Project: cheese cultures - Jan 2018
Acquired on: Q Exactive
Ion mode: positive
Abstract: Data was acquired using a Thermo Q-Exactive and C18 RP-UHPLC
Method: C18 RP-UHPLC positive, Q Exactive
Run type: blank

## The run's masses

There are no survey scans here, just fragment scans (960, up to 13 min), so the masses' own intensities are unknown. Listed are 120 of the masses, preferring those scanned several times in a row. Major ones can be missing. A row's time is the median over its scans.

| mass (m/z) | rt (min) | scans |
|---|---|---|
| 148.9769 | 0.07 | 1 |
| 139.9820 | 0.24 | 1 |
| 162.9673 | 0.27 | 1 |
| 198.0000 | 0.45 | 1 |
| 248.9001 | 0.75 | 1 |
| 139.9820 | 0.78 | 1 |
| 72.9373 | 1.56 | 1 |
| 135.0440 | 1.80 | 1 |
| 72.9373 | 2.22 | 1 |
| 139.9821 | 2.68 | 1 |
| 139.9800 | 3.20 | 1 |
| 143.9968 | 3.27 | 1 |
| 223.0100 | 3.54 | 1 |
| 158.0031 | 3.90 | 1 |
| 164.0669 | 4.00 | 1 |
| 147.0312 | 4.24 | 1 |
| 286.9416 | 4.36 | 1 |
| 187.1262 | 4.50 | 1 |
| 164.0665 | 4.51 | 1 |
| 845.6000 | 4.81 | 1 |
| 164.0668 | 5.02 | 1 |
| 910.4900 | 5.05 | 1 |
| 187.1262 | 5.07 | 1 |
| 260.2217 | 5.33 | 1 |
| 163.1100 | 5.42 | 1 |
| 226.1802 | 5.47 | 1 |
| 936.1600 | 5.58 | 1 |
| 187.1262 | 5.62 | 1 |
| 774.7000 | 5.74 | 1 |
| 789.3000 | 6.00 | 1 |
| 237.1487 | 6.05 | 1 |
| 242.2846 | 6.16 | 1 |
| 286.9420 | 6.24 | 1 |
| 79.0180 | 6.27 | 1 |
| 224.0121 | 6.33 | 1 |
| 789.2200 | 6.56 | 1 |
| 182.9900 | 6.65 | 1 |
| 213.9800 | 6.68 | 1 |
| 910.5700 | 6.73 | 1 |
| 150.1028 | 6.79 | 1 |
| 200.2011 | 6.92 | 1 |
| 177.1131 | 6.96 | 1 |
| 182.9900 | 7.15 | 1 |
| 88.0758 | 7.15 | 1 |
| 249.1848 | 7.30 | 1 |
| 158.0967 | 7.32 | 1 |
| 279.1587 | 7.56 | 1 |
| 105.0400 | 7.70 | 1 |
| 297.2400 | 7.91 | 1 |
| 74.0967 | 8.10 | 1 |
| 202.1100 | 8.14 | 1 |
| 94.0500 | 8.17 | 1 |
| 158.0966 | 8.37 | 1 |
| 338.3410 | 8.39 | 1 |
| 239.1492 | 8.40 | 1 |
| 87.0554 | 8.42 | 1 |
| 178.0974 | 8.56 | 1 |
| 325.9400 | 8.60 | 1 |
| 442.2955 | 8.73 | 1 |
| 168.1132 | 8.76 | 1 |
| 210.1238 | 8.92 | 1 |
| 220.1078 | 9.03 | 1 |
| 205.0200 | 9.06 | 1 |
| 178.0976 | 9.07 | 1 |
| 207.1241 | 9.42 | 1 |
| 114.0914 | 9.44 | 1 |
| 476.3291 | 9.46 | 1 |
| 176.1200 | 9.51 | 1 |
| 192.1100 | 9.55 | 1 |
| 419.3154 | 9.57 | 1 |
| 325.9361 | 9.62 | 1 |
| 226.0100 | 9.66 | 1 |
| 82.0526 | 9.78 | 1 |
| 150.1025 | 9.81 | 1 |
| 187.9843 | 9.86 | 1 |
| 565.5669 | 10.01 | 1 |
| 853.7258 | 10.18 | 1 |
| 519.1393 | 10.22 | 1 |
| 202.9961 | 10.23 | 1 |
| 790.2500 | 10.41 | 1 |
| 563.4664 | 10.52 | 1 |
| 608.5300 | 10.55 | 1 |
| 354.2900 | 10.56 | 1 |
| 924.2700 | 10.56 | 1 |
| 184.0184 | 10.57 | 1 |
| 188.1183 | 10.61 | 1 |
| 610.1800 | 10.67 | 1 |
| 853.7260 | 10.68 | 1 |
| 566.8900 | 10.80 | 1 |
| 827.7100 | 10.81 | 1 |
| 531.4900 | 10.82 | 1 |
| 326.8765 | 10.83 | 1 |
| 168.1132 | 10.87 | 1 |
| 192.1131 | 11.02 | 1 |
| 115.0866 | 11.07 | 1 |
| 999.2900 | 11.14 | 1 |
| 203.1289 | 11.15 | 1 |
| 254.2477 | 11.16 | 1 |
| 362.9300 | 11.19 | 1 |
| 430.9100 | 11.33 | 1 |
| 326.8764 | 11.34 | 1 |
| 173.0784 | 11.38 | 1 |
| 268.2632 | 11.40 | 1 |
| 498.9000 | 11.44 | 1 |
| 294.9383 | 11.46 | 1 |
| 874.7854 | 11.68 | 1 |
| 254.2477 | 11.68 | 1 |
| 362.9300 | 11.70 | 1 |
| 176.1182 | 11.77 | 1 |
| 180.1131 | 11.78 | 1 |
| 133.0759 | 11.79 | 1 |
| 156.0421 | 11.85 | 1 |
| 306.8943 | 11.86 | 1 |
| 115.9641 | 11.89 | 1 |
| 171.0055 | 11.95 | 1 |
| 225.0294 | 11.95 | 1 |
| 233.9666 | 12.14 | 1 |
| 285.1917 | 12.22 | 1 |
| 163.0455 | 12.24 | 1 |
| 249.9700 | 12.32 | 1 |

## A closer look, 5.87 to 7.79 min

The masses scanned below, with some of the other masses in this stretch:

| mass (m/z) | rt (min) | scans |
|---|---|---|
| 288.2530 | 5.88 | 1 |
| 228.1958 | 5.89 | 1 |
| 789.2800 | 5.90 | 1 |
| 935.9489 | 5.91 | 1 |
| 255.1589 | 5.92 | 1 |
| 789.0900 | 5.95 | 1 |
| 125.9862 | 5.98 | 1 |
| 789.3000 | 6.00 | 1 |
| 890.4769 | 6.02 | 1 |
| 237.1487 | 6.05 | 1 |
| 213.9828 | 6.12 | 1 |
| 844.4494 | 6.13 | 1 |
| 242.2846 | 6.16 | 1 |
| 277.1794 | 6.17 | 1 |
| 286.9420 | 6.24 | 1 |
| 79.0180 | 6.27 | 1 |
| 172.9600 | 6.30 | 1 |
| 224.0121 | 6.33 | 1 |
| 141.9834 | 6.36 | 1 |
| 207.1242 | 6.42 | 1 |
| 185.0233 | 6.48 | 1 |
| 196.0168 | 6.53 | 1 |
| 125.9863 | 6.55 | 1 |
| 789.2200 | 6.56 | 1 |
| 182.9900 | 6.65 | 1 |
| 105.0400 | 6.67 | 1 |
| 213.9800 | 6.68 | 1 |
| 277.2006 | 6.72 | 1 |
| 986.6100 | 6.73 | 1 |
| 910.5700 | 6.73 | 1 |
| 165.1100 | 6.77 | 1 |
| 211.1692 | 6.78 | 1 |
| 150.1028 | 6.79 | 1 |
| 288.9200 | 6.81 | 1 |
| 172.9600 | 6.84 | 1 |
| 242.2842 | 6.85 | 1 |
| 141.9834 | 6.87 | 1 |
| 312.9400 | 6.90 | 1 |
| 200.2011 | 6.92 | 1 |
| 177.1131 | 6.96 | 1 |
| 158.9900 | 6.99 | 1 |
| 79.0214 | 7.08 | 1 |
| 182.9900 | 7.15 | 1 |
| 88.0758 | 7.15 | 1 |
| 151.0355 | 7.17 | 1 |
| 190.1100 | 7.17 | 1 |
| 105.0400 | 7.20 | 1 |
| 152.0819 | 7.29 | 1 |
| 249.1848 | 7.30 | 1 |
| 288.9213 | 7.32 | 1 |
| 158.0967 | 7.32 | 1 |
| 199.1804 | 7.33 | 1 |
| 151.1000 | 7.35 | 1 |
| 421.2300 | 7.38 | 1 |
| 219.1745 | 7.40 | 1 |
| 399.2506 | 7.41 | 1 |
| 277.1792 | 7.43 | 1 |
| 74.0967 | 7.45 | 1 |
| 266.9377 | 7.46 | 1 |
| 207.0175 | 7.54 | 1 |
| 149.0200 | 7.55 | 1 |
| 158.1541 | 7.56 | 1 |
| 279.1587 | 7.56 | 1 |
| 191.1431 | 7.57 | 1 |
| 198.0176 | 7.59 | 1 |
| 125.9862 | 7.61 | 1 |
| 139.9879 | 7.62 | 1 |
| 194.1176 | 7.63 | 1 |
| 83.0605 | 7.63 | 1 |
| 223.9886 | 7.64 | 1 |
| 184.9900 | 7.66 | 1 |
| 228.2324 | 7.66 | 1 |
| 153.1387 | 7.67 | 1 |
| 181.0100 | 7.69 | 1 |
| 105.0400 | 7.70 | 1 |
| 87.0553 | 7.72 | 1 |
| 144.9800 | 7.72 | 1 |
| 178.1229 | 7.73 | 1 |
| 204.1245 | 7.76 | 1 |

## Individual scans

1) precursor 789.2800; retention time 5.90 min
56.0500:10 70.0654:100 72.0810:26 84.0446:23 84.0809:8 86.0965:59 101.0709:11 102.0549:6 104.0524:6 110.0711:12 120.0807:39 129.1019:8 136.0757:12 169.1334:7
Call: Low-mass fragments fit 102.0549 C4H8NO2+, 101.0709 C4H9N2O+, 86.0965 C5H12N+, 84.0809 C5H10N+, 72.0810 C4H10N+, 70.0654 C4H8N+, 56.0500 C3H6N+. Possible markers: 86.0965 (leucine or isoleucine immonium), 70.0654 (proline immonium). No confident formula. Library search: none.

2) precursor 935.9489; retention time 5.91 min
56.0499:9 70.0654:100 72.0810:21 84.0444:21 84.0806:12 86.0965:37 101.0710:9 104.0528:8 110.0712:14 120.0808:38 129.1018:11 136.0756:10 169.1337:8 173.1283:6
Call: Low-mass fragments fit 101.0710 C4H9N2O+, 86.0965 C5H12N+, 84.0806 C5H10N+, 72.0810 C4H10N+, 70.0654 C4H8N+, 56.0499 C3H6N+. Possible markers: 86.0965 (leucine or isoleucine immonium), 70.0654 (proline immonium). No confident formula. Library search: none.

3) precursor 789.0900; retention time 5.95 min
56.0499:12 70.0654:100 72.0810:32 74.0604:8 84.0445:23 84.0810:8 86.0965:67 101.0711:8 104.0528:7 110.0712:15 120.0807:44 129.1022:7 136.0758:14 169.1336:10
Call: Low-mass fragments fit 101.0711 C4H9N2O+, 86.0965 C5H12N+, 84.0810 C5H10N+, 74.0604 C3H8NO+, 72.0810 C4H10N+, 70.0654 C4H8N+, 56.0499 C3H6N+. Possible markers: 86.0965 (leucine or isoleucine immonium), 70.0654 (proline immonium). No confident formula. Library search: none.

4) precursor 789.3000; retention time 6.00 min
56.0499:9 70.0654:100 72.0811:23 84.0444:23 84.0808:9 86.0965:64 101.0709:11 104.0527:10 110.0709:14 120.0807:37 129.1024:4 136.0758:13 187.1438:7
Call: Low-mass fragments fit 101.0709 C4H9N2O+, 86.0965 C5H12N+, 84.0808 C5H10N+, 72.0811 C4H10N+, 70.0654 C4H8N+, 56.0499 C3H6N+. Possible markers: 86.0965 (leucine or isoleucine immonium), 70.0654 (proline immonium). No confident formula. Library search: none.

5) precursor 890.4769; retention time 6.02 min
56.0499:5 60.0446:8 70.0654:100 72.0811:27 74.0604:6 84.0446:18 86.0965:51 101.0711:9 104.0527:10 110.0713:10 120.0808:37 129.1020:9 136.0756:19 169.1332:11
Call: Low-mass fragments fit 101.0711 C4H9N2O+, 86.0965 C5H12N+, 74.0604 C3H8NO+, 72.0811 C4H10N+, 70.0654 C4H8N+, 60.0446 C2H6NO+. Possible markers: 86.0965 (leucine or isoleucine immonium), 70.0654 (proline immonium). No confident formula. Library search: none.

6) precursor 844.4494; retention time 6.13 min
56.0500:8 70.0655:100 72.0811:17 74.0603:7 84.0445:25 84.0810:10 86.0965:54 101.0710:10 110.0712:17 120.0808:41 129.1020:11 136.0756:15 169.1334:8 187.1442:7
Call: Low-mass fragments fit 101.0710 C4H9N2O+, 86.0965 C5H12N+, 84.0810 C5H10N+, 74.0603 C3H8NO+, 72.0811 C4H10N+, 70.0655 C4H8N+, 56.0500 C3H6N+. Possible markers: 86.0965 (leucine or isoleucine immonium), 70.0655 (proline immonium). No confident formula. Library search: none.

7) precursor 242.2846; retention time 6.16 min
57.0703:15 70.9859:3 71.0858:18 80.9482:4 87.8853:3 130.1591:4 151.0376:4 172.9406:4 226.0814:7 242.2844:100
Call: The ion is C16H36N+. This scan alone may not settle the call. Estimated probability 0.98.
Peaks: 57.0703: C4H9+ (loss of C12H27N) | 71.0858: C5H11+ (loss of C11H25N) | 130.1591: C8H20N+ (loss of C8H16) | 242.2844: C16H36N+ precursor

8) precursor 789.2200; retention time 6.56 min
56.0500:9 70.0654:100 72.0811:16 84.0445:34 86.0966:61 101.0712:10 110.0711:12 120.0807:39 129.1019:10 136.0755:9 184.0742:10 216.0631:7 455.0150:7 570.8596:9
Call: Low-mass fragments fit 101.0712 C4H9N2O+, 86.0966 C5H12N+, 72.0811 C4H10N+, 70.0654 C4H8N+, 56.0500 C3H6N+. Possible markers: 70.0654 (proline immonium). No confident formula. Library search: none.

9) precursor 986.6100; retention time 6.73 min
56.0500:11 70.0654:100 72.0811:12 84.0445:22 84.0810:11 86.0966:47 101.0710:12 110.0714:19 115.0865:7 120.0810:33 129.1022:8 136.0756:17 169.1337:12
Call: Low-mass fragments fit 115.0865 C5H11N2O+, 101.0710 C4H9N2O+, 86.0966 C5H12N+, 84.0810 C5H10N+, 72.0811 C4H10N+, 70.0654 C4H8N+, 56.0500 C3H6N+. Possible markers: 86.0966 (leucine or isoleucine immonium), 70.0654 (proline immonium). No confident formula. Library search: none.

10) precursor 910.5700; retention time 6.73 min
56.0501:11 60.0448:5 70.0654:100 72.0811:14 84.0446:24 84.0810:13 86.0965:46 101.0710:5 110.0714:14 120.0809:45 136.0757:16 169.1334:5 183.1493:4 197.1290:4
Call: Low-mass fragments fit 101.0710 C4H9N2O+, 86.0965 C5H12N+, 84.0810 C5H10N+, 72.0811 C4H10N+, 70.0654 C4H8N+, 56.0501 C3H6N+. Possible markers: 86.0965 (leucine or isoleucine immonium), 70.0654 (proline immonium). No confident formula. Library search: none.

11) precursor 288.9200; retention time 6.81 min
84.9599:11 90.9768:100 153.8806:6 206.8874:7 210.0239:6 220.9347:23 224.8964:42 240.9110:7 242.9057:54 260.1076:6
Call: Reads as inorganic or metal-containing ion. This scan alone may not settle the call. Estimated probability 0.69.

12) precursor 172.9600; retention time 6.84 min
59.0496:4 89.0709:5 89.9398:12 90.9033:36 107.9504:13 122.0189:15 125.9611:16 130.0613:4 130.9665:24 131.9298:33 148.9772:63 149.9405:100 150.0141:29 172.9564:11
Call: Reads as inorganic or metal-containing ion. Estimated probability 0.80.

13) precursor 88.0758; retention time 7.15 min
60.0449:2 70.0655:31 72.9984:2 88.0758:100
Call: The ion is C4H10NO+. Estimated probability 0.92.
Possible structures (probability): 0.28 Diethanolamine, OCCNCCO as [M+H-H2O]+ | 0.05 1,2-dimethylaziridin-2-ol, CN1CC1(C)O as [M+H]+ | 0.04 2-(1-Aziridinyl)ethanol, OCCN1CC1 as [M+H]+ | 0.63 something else
Peaks: 60.0449: C2H6NO+ (loss of C2H4) | 70.0655: C4H8N+ (loss of H2O) | 88.0758: C4H10NO+ precursor

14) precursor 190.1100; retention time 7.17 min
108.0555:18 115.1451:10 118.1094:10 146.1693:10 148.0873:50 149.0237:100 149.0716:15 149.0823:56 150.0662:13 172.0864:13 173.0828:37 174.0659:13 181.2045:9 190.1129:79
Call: Tentative composition C9H12N5+. This scan alone may not settle the call.

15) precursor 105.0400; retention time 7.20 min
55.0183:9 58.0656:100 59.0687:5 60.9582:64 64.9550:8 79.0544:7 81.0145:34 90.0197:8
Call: No confident formula. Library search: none.

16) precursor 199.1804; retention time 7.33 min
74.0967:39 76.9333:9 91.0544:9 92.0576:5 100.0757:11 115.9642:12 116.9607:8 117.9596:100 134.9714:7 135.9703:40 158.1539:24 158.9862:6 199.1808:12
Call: Tentative composition C11H23N2O+. Much of the strong signal is not assigned to this ion.

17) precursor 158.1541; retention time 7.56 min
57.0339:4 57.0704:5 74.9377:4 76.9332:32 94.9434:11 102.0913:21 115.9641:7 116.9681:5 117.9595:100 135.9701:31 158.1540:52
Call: Tentative composition C9H20NO+. Much of the strong signal is not assigned to this ion.

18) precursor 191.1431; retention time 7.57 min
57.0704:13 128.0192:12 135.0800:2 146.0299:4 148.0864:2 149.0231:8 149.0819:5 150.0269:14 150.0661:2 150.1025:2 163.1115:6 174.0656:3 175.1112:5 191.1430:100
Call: Tentative composition C13H19O+. The call may need more than this one scan.

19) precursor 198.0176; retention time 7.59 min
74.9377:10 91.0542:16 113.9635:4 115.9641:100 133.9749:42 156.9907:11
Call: Reads as inorganic or metal-containing ion. Estimated probability 0.80.

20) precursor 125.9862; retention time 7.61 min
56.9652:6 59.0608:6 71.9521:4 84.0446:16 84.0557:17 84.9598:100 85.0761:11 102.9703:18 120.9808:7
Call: Probably not a sample metabolite as such: calcium adduct ion, CaC3H4NO2+. Estimated probability 0.65.

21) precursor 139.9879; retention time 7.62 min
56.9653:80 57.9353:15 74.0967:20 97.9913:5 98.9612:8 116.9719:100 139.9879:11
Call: Reads as inorganic or metal-containing ion. Estimated probability 0.80.

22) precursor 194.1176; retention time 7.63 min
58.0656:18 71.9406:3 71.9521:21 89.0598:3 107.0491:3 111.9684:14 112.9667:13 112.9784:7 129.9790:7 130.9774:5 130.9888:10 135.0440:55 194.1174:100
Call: Ion C11H16NO2+, likely [M]+ of C11H16NO2; structure open. Estimated probability 0.80.
Possible structures for C11H16NO2 [M]+ (probability): 0.48 (4-carboxyphenyl)methyl-trimethylazanium, C[N+](C)(C)Cc1ccc(C(=O)O)cc1 | 0.03 (3-carboxyphenyl)methyl-trimethylazanium, C[N+](C)(C)Cc1cccc(C(=O)O)c1 | 0.49 something else
Peaks: 58.0656: C3H8N+ (loss of C8H8O2) | 107.0491: C7H7O+ (loss of C4H9NO) | 135.0440: C8H7O2+ (loss of C3H9N) | 194.1174: C11H16NO2+ precursor

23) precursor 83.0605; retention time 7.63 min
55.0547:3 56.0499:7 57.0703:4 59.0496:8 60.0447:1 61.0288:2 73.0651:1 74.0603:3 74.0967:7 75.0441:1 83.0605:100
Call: The ion is C4H7N2+.

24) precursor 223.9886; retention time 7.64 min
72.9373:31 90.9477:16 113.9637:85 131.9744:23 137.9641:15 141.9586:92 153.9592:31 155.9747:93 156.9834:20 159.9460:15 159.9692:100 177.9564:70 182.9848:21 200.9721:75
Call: Reads as inorganic or metal-containing ion. Estimated probability 0.80.

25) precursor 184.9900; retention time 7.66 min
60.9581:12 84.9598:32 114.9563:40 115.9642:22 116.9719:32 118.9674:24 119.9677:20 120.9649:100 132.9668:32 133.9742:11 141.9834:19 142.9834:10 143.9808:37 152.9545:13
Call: Reads as inorganic or metal-containing ion. Estimated probability 0.80.

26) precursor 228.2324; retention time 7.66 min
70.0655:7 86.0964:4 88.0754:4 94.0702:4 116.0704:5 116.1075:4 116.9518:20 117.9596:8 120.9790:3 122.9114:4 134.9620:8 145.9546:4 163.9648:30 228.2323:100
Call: The ion is C14H30NO+. This scan alone may not settle the call.

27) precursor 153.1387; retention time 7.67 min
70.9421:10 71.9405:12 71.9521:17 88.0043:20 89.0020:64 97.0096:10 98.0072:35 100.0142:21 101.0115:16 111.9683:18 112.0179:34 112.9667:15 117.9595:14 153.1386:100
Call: Tentative composition C9H17N2+. Another ion of the same compound would help confirm this. Much of the strong signal is not assigned to this ion.

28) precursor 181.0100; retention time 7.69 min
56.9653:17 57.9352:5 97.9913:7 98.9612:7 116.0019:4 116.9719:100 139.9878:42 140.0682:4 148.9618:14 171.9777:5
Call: Reads as inorganic or metal-containing ion. Estimated probability 0.80.

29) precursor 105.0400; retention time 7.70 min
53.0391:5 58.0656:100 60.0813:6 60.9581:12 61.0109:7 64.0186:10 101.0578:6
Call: No confident formula. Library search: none.

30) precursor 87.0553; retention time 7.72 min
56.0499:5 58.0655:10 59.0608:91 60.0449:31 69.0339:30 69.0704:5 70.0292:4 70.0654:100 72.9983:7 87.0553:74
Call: Ion C3H7N2O+, likely [M+H]+ of C3H6N2O; structure open.

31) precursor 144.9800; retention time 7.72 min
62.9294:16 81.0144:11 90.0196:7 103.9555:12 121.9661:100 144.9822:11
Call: Reads as inorganic or metal-containing ion. Estimated probability 0.80.

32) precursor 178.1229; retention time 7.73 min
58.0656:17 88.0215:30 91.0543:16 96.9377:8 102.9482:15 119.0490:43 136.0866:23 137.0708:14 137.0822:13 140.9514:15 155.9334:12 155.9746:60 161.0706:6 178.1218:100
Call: Tentative composition C11H16NO+.

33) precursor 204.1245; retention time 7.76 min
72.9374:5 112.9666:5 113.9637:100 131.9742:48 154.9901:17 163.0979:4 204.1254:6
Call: Tentative composition C10H14N5+. The call may need more than this one scan. Much of the strong signal is not assigned to this ion.

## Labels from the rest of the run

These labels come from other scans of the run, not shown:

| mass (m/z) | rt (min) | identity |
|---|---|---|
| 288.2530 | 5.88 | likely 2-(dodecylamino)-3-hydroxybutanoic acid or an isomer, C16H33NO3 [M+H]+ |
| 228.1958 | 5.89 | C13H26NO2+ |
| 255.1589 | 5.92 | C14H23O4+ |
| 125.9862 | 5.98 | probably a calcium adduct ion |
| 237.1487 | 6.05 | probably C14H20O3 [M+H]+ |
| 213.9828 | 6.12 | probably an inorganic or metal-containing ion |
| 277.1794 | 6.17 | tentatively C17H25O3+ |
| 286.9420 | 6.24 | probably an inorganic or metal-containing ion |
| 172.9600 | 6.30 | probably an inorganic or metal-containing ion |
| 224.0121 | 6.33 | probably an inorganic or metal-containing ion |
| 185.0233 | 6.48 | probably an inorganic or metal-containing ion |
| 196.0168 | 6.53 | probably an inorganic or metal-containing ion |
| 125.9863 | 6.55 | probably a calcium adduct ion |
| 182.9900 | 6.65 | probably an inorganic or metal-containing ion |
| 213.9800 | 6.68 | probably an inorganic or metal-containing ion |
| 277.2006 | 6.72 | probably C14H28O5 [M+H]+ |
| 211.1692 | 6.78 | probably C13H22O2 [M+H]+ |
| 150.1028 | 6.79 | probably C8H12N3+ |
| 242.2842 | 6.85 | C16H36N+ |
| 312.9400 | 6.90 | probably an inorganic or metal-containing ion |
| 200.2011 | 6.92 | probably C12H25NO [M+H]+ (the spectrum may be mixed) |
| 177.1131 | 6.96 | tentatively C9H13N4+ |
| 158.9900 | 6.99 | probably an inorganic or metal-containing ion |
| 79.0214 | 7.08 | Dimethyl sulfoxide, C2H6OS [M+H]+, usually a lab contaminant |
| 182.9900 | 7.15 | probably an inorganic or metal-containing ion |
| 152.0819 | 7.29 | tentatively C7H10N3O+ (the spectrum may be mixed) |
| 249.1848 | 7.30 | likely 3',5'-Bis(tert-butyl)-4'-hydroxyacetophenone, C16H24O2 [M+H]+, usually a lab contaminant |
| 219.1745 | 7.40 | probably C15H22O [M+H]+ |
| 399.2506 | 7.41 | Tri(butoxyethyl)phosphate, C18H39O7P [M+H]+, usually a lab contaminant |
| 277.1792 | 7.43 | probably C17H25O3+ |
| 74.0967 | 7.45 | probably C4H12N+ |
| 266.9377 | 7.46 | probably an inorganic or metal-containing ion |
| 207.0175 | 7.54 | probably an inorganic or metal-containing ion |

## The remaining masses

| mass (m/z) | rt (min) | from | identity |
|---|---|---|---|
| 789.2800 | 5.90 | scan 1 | unlabelled |
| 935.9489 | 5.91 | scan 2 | unlabelled |
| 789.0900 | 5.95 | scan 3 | unlabelled |
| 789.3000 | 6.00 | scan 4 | unlabelled |
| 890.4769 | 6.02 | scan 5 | unlabelled |
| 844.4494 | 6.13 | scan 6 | unlabelled |
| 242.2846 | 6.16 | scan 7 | probably C16H36N+ |
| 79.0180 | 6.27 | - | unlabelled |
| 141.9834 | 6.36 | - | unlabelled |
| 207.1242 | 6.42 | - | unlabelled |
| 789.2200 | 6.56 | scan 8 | unlabelled |
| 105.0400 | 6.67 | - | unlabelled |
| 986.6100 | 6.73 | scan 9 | unlabelled |
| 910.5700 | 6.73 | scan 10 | unlabelled |
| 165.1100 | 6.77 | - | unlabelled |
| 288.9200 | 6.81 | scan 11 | probably an inorganic or metal-containing ion |
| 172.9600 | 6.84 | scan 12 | probably an inorganic or metal-containing ion |
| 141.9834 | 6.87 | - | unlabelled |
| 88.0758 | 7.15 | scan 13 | C4H10NO+ |
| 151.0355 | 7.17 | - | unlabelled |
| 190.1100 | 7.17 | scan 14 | tentatively C9H12N5+ |
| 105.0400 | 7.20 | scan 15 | unlabelled |
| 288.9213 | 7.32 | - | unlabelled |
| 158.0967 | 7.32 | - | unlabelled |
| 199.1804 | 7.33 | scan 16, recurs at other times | tentatively C11H23N2O+ (the spectrum may be mixed) (perhaps background, or a peak's tail) |
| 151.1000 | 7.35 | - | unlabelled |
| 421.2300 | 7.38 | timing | probably [M+Na]+ of the molecule that gives 399.2506 (Tri(butoxyethyl)phosphate), usually a lab contaminant |
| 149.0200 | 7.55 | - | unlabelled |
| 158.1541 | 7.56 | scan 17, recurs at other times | tentatively C9H20NO+ (the spectrum may be mixed) (perhaps background, or a peak's tail) |
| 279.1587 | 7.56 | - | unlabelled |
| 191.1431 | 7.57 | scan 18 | tentatively C13H19O+ |
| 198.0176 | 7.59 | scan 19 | probably an inorganic or metal-containing ion |
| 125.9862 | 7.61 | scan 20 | probably a calcium adduct ion |
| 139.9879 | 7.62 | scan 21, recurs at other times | probably an inorganic or metal-containing ion (perhaps background, or a peak's tail) |
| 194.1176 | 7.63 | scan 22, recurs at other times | probably C11H16NO2 [M]+ (perhaps background, or a peak's tail) |
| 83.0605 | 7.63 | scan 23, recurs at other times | probably C4H7N2+ (perhaps background, or a peak's tail) |
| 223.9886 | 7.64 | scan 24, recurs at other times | probably an inorganic or metal-containing ion (perhaps background, or a peak's tail) |
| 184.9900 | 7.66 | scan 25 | probably an inorganic or metal-containing ion |
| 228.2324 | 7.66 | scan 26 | probably C14H30NO+ |
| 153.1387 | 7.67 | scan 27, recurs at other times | tentatively C9H17N2+ (the spectrum may be mixed) (perhaps background, or a peak's tail) |
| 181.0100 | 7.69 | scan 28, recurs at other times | probably an inorganic or metal-containing ion (perhaps background, or a peak's tail) |
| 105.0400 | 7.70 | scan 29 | unlabelled |
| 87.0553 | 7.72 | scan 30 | probably C3H6N2O [M+H]+ |
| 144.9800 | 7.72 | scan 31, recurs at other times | probably an inorganic or metal-containing ion (perhaps background, or a peak's tail) |
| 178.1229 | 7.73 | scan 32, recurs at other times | tentatively C11H16NO+ (perhaps background, or a peak's tail) |
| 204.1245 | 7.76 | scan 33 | tentatively C10H14N5+ (the spectrum may be mixed) |

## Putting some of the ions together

- At 7.41 min, 2 masses probably come from one molecule, Tri(butoxyethyl)phosphate (C18H39O7P), usually a lab contaminant: 399.2506 [M+H]+ and 421.2300 [M+Na]+.